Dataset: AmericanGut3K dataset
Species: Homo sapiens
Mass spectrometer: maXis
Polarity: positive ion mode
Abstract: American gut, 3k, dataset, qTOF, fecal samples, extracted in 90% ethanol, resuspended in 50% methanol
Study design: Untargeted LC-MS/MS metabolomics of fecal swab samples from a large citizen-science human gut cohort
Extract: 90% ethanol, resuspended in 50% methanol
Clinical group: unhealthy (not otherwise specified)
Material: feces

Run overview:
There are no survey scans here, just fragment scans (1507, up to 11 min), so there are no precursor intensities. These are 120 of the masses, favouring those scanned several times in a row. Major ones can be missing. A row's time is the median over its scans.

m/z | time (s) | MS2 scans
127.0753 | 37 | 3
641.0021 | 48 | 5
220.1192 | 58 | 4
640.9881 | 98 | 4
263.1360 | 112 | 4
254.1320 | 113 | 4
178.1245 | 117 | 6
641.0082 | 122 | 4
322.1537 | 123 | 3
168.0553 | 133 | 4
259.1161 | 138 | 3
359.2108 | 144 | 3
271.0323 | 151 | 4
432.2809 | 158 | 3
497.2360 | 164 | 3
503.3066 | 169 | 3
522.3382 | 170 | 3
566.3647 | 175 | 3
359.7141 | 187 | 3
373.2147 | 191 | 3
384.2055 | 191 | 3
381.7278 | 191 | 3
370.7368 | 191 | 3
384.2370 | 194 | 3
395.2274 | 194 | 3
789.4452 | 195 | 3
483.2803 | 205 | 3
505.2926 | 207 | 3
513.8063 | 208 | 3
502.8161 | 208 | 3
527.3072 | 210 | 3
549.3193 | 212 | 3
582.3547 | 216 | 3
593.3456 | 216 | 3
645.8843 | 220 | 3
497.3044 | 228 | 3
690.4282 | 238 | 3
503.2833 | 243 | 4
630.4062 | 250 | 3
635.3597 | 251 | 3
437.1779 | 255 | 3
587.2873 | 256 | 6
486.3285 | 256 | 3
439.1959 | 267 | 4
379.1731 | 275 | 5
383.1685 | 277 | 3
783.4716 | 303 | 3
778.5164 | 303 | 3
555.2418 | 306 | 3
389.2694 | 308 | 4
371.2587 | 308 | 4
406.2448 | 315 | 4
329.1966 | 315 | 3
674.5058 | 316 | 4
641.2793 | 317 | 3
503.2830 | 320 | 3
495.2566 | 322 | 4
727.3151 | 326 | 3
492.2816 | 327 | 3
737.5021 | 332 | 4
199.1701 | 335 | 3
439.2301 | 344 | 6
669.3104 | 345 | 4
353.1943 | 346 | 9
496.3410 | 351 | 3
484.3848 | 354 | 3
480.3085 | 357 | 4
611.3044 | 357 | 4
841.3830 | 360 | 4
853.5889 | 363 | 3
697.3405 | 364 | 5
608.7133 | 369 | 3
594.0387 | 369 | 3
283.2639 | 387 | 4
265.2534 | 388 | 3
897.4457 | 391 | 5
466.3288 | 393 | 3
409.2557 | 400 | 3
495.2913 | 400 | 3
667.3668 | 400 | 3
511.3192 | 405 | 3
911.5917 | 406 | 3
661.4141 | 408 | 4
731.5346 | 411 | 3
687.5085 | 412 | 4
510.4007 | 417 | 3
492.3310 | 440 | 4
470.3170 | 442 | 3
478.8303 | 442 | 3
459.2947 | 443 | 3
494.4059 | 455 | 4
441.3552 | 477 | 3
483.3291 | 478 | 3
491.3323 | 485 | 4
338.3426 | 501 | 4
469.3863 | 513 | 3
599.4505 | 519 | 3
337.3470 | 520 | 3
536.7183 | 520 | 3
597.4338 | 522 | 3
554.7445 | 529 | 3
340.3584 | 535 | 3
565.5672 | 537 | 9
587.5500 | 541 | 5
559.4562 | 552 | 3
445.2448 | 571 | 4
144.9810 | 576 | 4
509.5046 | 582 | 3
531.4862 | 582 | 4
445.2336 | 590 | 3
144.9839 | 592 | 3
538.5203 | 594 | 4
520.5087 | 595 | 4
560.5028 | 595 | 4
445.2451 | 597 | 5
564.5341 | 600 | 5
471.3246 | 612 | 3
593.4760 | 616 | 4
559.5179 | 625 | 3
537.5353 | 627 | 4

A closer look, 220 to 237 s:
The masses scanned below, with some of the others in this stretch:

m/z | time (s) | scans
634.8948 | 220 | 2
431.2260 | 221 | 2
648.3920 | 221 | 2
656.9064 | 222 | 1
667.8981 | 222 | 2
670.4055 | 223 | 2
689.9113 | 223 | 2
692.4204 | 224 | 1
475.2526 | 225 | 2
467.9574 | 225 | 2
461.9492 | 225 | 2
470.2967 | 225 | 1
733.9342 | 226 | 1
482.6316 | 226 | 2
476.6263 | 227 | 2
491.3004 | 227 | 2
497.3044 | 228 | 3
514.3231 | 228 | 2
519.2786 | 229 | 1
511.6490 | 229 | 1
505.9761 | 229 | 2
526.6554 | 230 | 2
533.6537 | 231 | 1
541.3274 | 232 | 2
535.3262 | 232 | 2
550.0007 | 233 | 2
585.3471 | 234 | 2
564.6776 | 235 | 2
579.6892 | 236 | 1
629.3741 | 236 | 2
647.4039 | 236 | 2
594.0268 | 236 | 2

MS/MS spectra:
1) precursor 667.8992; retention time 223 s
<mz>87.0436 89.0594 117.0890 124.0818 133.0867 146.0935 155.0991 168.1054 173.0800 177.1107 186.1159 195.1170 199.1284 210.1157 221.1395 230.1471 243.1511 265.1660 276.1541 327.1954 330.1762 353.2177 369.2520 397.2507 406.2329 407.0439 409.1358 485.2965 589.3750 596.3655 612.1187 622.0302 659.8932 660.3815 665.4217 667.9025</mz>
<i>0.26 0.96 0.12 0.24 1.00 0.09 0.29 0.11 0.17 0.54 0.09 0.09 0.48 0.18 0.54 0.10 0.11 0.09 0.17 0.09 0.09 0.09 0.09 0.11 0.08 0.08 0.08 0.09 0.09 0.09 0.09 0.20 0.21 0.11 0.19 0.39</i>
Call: Small ions: 89.0594 C4H9O2+, 87.0436 C4H7O2+. Possible markers: 89.0594 (polyethylene glycol unit).

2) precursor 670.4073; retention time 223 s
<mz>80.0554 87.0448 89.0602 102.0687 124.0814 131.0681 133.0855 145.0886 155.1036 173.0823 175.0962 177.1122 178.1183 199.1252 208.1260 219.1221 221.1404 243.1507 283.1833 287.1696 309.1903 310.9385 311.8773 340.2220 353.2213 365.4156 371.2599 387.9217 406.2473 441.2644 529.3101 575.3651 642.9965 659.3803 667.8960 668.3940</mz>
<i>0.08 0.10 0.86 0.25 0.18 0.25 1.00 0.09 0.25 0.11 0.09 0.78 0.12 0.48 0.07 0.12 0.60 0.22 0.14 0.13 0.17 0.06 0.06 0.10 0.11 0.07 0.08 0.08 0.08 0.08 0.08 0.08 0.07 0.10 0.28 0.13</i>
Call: Small ions: 89.0602 C4H9O2+, 87.0448 C4H7O2+. Possible markers: 89.0602 (polyethylene glycol unit).

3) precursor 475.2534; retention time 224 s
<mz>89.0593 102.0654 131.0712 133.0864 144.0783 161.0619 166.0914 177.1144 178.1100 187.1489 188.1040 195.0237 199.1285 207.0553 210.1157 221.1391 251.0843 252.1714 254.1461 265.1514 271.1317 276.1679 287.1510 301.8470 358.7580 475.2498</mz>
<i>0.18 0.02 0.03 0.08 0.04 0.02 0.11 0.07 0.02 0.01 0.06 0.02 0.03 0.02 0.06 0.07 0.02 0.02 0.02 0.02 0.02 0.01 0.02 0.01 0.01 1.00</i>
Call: Small ions: 102.0654 C3H8N3O+, 89.0593 C4H9O2+. Possible markers: 89.0593 (polyethylene glycol unit).

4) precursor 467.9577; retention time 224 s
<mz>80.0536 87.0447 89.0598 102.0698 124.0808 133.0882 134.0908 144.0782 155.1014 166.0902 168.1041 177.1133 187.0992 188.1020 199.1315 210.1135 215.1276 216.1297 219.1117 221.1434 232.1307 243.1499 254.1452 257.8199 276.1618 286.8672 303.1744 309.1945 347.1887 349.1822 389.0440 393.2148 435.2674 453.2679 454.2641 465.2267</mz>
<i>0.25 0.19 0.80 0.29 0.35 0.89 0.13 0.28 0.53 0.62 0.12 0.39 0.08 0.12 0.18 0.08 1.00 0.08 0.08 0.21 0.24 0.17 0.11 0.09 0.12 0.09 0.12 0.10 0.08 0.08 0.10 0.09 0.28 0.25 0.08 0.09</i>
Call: Small ions: 89.0598 C4H9O2+, 87.0447 C4H7O2+. Possible markers: 89.0598 (polyethylene glycol unit).

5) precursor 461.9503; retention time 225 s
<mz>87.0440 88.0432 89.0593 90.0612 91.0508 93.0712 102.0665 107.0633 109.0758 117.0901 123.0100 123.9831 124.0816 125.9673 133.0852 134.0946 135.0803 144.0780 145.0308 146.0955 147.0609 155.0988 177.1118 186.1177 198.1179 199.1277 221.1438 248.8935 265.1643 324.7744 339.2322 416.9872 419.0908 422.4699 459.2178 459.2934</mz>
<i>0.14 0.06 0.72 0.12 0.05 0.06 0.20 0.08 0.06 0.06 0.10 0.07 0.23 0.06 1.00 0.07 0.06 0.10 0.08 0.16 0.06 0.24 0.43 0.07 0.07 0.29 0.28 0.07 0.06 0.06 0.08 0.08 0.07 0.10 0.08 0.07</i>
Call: Small ions: 146.0955 C10H12N+, 109.0758 C6H9N2+, 89.0593 C4H9O2+, 87.0440 C4H7O2+. Possible markers: 89.0593 (polyethylene glycol unit).

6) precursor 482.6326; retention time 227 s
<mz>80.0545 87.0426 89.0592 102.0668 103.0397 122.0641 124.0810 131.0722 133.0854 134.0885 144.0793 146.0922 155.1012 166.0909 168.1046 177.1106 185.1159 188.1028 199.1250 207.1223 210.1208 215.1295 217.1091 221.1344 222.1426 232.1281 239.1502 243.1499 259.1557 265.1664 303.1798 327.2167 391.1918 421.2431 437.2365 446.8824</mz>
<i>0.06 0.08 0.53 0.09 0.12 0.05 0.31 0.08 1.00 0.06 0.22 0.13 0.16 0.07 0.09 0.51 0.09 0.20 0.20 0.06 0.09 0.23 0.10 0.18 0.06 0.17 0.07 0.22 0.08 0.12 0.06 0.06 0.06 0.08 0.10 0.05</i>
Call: Small ions: 103.0397 C4H7O3+, 89.0592 C4H9O2+. Possible markers: 89.0592 (polyethylene glycol unit).

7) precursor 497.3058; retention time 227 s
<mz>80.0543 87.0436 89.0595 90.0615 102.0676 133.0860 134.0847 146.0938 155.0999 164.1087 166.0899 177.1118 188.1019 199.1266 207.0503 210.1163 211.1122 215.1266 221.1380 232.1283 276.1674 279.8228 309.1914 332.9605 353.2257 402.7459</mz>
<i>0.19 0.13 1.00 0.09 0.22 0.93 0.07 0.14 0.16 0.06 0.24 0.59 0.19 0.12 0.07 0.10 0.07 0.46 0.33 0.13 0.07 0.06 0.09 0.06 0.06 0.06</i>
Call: Small ions: 89.0595 C4H9O2+, 87.0436 C4H7O2+. Possible markers: 89.0595 (polyethylene glycol unit).

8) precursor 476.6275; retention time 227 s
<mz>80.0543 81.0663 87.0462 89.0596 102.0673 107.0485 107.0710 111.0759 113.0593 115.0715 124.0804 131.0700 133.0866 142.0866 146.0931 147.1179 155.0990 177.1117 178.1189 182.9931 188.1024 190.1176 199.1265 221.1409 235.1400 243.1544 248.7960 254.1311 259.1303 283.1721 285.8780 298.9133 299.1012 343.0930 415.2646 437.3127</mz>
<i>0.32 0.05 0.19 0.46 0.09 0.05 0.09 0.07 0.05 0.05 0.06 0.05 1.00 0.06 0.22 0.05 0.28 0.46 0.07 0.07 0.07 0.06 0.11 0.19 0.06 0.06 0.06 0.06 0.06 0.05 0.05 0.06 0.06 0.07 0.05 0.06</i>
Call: Small ions: 142.0866 C7H12NO2+, 107.0710 C4H11O3+, 89.0596 C4H9O2+. Possible markers: 89.0596 (polyethylene glycol unit).

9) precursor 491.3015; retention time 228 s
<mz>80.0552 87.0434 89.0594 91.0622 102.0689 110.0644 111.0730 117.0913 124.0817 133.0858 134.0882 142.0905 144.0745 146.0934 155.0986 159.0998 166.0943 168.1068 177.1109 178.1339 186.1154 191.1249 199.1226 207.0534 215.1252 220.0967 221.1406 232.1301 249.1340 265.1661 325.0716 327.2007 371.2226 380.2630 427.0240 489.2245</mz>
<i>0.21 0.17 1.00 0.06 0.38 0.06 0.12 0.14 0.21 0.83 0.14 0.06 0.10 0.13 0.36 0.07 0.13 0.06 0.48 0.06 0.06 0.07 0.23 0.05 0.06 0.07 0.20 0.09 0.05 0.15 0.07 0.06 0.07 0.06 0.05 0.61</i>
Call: Best ion formula, uncertain: C28H43O7+. A better scan would help confirm this.

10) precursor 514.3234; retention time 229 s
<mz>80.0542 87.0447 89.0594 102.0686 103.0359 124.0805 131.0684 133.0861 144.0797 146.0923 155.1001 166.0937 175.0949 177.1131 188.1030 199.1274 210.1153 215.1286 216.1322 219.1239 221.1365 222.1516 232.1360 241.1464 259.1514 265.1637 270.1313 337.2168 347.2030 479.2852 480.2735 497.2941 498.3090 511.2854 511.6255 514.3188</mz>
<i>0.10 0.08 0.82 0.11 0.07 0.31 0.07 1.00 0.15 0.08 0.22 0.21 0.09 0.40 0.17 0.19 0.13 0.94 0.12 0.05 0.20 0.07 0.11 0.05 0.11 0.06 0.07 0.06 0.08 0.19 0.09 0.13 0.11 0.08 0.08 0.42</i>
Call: C23H48NO11+; most likely C23H44O11 as [M+NH4]+. No structure assigned.
Ranked candidates for C23H44O11 [M+NH4]+:
O=C(O)CCCCCCCC(=O)OCCOCCOCCOCCOCCOCCOCCO (in silico) (18%)
other (82%)
Peak assignments:
m/z 514.3188 precursor
m/z 497.2941 C23H45O11+
m/z 479.2852 C23H43O10+
m/z 270.1313 C13H20NO5+
m/z 265.1637 C12H25O6+
m/z 221.1365 C10H21O5+
m/z 215.1286 C11H19O4+
m/z 89.0594 C4H9O2+
m/z 87.0447 C4H7O2+

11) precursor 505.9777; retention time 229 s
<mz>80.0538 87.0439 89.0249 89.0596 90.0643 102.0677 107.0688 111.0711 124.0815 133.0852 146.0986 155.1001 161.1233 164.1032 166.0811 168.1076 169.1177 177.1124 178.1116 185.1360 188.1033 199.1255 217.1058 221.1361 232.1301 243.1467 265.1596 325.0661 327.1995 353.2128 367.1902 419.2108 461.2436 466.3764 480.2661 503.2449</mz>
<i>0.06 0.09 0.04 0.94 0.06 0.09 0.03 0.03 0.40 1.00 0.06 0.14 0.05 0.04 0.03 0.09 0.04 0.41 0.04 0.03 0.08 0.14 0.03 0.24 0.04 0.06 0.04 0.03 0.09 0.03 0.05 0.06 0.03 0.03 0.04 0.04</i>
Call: Small ions: 89.0596 C4H9O2+, 87.0439 C4H7O2+. Possible markers: 89.0596 (polyethylene glycol unit).

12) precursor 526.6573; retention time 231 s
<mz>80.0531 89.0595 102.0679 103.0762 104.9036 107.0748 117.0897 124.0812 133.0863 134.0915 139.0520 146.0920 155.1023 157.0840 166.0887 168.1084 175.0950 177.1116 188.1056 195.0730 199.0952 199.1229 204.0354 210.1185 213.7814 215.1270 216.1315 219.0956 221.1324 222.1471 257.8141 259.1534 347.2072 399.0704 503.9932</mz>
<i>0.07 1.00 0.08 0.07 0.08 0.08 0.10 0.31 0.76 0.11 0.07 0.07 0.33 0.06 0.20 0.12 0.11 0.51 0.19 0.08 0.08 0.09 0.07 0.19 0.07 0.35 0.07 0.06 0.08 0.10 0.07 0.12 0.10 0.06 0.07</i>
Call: Small ions: 89.0595 C4H9O2+. Possible markers: 89.0595 (polyethylene glycol unit).

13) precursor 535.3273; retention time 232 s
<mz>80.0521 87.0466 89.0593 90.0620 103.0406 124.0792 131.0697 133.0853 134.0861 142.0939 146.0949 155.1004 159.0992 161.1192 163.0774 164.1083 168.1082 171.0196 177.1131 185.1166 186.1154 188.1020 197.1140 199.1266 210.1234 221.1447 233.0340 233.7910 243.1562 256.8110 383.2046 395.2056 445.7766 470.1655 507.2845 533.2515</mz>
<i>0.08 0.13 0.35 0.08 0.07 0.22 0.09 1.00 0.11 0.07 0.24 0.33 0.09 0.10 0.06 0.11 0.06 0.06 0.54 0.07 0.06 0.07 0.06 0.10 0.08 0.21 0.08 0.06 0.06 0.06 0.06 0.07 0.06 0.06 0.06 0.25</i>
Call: Best ion formula, uncertain: C30H47O8+. A better scan would help confirm this.

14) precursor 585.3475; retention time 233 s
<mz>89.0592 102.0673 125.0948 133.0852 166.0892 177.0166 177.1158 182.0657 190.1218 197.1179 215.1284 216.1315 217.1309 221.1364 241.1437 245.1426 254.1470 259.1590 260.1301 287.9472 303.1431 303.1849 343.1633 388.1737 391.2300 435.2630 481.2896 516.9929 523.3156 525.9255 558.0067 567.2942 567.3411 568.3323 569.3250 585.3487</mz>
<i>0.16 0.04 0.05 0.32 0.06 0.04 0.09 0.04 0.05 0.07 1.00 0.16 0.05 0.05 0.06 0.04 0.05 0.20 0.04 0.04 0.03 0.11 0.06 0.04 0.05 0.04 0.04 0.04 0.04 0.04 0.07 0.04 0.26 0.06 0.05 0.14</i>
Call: C27H53O13+; most likely C27H52O13 as [M+H]+. No structure assigned. A better scan would help confirm this.
Ranked candidates for C27H52O13 [M+H]+:
C#CCOCCOCCOCCOCCOCCOCCOCCOCCOCCOCCOCCOCCO (24%)
other (76%)
Peak assignments:
m/z 585.3487 precursor
m/z 391.2300 C19H35O8+
m/z 241.1437 C13H21O4+
m/z 215.1284 C11H19O4+
m/z 197.1179 C11H17O3+
m/z 125.0948 C8H13O+
m/z 89.0592 C4H9O2+

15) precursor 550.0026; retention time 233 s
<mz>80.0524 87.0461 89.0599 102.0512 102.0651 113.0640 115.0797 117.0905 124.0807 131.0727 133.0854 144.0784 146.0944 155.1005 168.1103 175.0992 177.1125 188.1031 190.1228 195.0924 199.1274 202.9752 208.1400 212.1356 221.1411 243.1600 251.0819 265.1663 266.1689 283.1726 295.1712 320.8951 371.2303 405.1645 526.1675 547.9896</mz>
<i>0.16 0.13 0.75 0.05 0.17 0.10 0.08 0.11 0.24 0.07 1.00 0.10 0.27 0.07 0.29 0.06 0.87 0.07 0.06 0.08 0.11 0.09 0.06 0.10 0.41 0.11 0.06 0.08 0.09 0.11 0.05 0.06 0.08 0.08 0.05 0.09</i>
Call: Small ions: 102.0651 C3H8N3O+, 89.0599 C4H9O2+. Possible markers: 89.0599 (polyethylene glycol unit).

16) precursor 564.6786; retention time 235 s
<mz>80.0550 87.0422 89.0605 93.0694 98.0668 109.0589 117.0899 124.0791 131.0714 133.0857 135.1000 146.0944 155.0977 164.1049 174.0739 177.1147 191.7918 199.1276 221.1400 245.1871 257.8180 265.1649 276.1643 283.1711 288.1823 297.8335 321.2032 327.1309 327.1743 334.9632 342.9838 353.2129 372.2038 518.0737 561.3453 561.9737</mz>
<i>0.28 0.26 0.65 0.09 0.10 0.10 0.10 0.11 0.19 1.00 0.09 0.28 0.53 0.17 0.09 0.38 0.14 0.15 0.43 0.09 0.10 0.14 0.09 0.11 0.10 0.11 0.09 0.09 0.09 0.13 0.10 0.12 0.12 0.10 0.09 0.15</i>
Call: Small ions: 93.0694 C7H9+, 89.0605 C4H9O2+. Possible markers: 89.0605 (polyethylene glycol unit).

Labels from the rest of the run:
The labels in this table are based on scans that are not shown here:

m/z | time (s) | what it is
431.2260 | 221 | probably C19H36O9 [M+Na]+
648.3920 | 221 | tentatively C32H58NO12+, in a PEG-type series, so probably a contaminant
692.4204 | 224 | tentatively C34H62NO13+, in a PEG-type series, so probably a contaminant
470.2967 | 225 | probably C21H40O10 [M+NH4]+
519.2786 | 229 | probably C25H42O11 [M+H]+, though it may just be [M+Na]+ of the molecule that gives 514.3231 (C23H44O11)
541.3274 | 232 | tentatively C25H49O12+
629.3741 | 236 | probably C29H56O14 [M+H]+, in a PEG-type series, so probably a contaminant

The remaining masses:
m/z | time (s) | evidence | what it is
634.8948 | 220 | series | probably an ethoxylated polymer, in a series with steps of C2H4O
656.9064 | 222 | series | probably an ethoxylated polymer, in a series with steps of C2H4O
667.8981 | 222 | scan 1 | not assigned
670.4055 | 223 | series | probably an ethoxylated polymer, in a series with steps of C2H4O
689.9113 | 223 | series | probably an ethoxylated polymer, in a series with steps of C2H4O
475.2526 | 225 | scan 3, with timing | probably [M+Na]+ of the molecule that gives 470.2967 (C21H40O10)
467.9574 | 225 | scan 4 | not assigned
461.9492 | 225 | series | probably an ethoxylated polymer, in a series with steps of C2H4O
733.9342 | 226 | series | probably an ethoxylated polymer, in a series with steps of C2H4O
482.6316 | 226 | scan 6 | not assigned
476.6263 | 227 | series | probably an ethoxylated polymer, in a series with steps of C2H4O
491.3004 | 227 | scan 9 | tentatively C28H43O7+, in a PEG-type series, so probably a contaminant
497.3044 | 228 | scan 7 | not assigned
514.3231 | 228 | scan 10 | probably C23H44O11 [M+NH4]+
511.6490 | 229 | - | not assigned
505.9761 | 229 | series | probably an ethoxylated polymer, in a series with steps of C2H4O
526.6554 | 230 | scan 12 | not assigned
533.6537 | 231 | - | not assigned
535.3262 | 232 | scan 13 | tentatively C30H47O8+, in a PEG-type series, so probably a contaminant
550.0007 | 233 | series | probably an ethoxylated polymer, in a series with steps of C2H4O
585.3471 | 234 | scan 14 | probably C27H52O13 [M+H]+, in a PEG-type series, so probably a contaminant
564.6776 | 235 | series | probably an ethoxylated polymer, in a series with steps of C2H4O
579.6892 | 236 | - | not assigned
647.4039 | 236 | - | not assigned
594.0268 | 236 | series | probably an ethoxylated polymer, in a series with steps of C2H4O

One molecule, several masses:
- At 225 s, 2 masses probably come from one molecule, C21H40O10: 470.2967 [M+NH4]+ and 475.2526 [M+Na]+.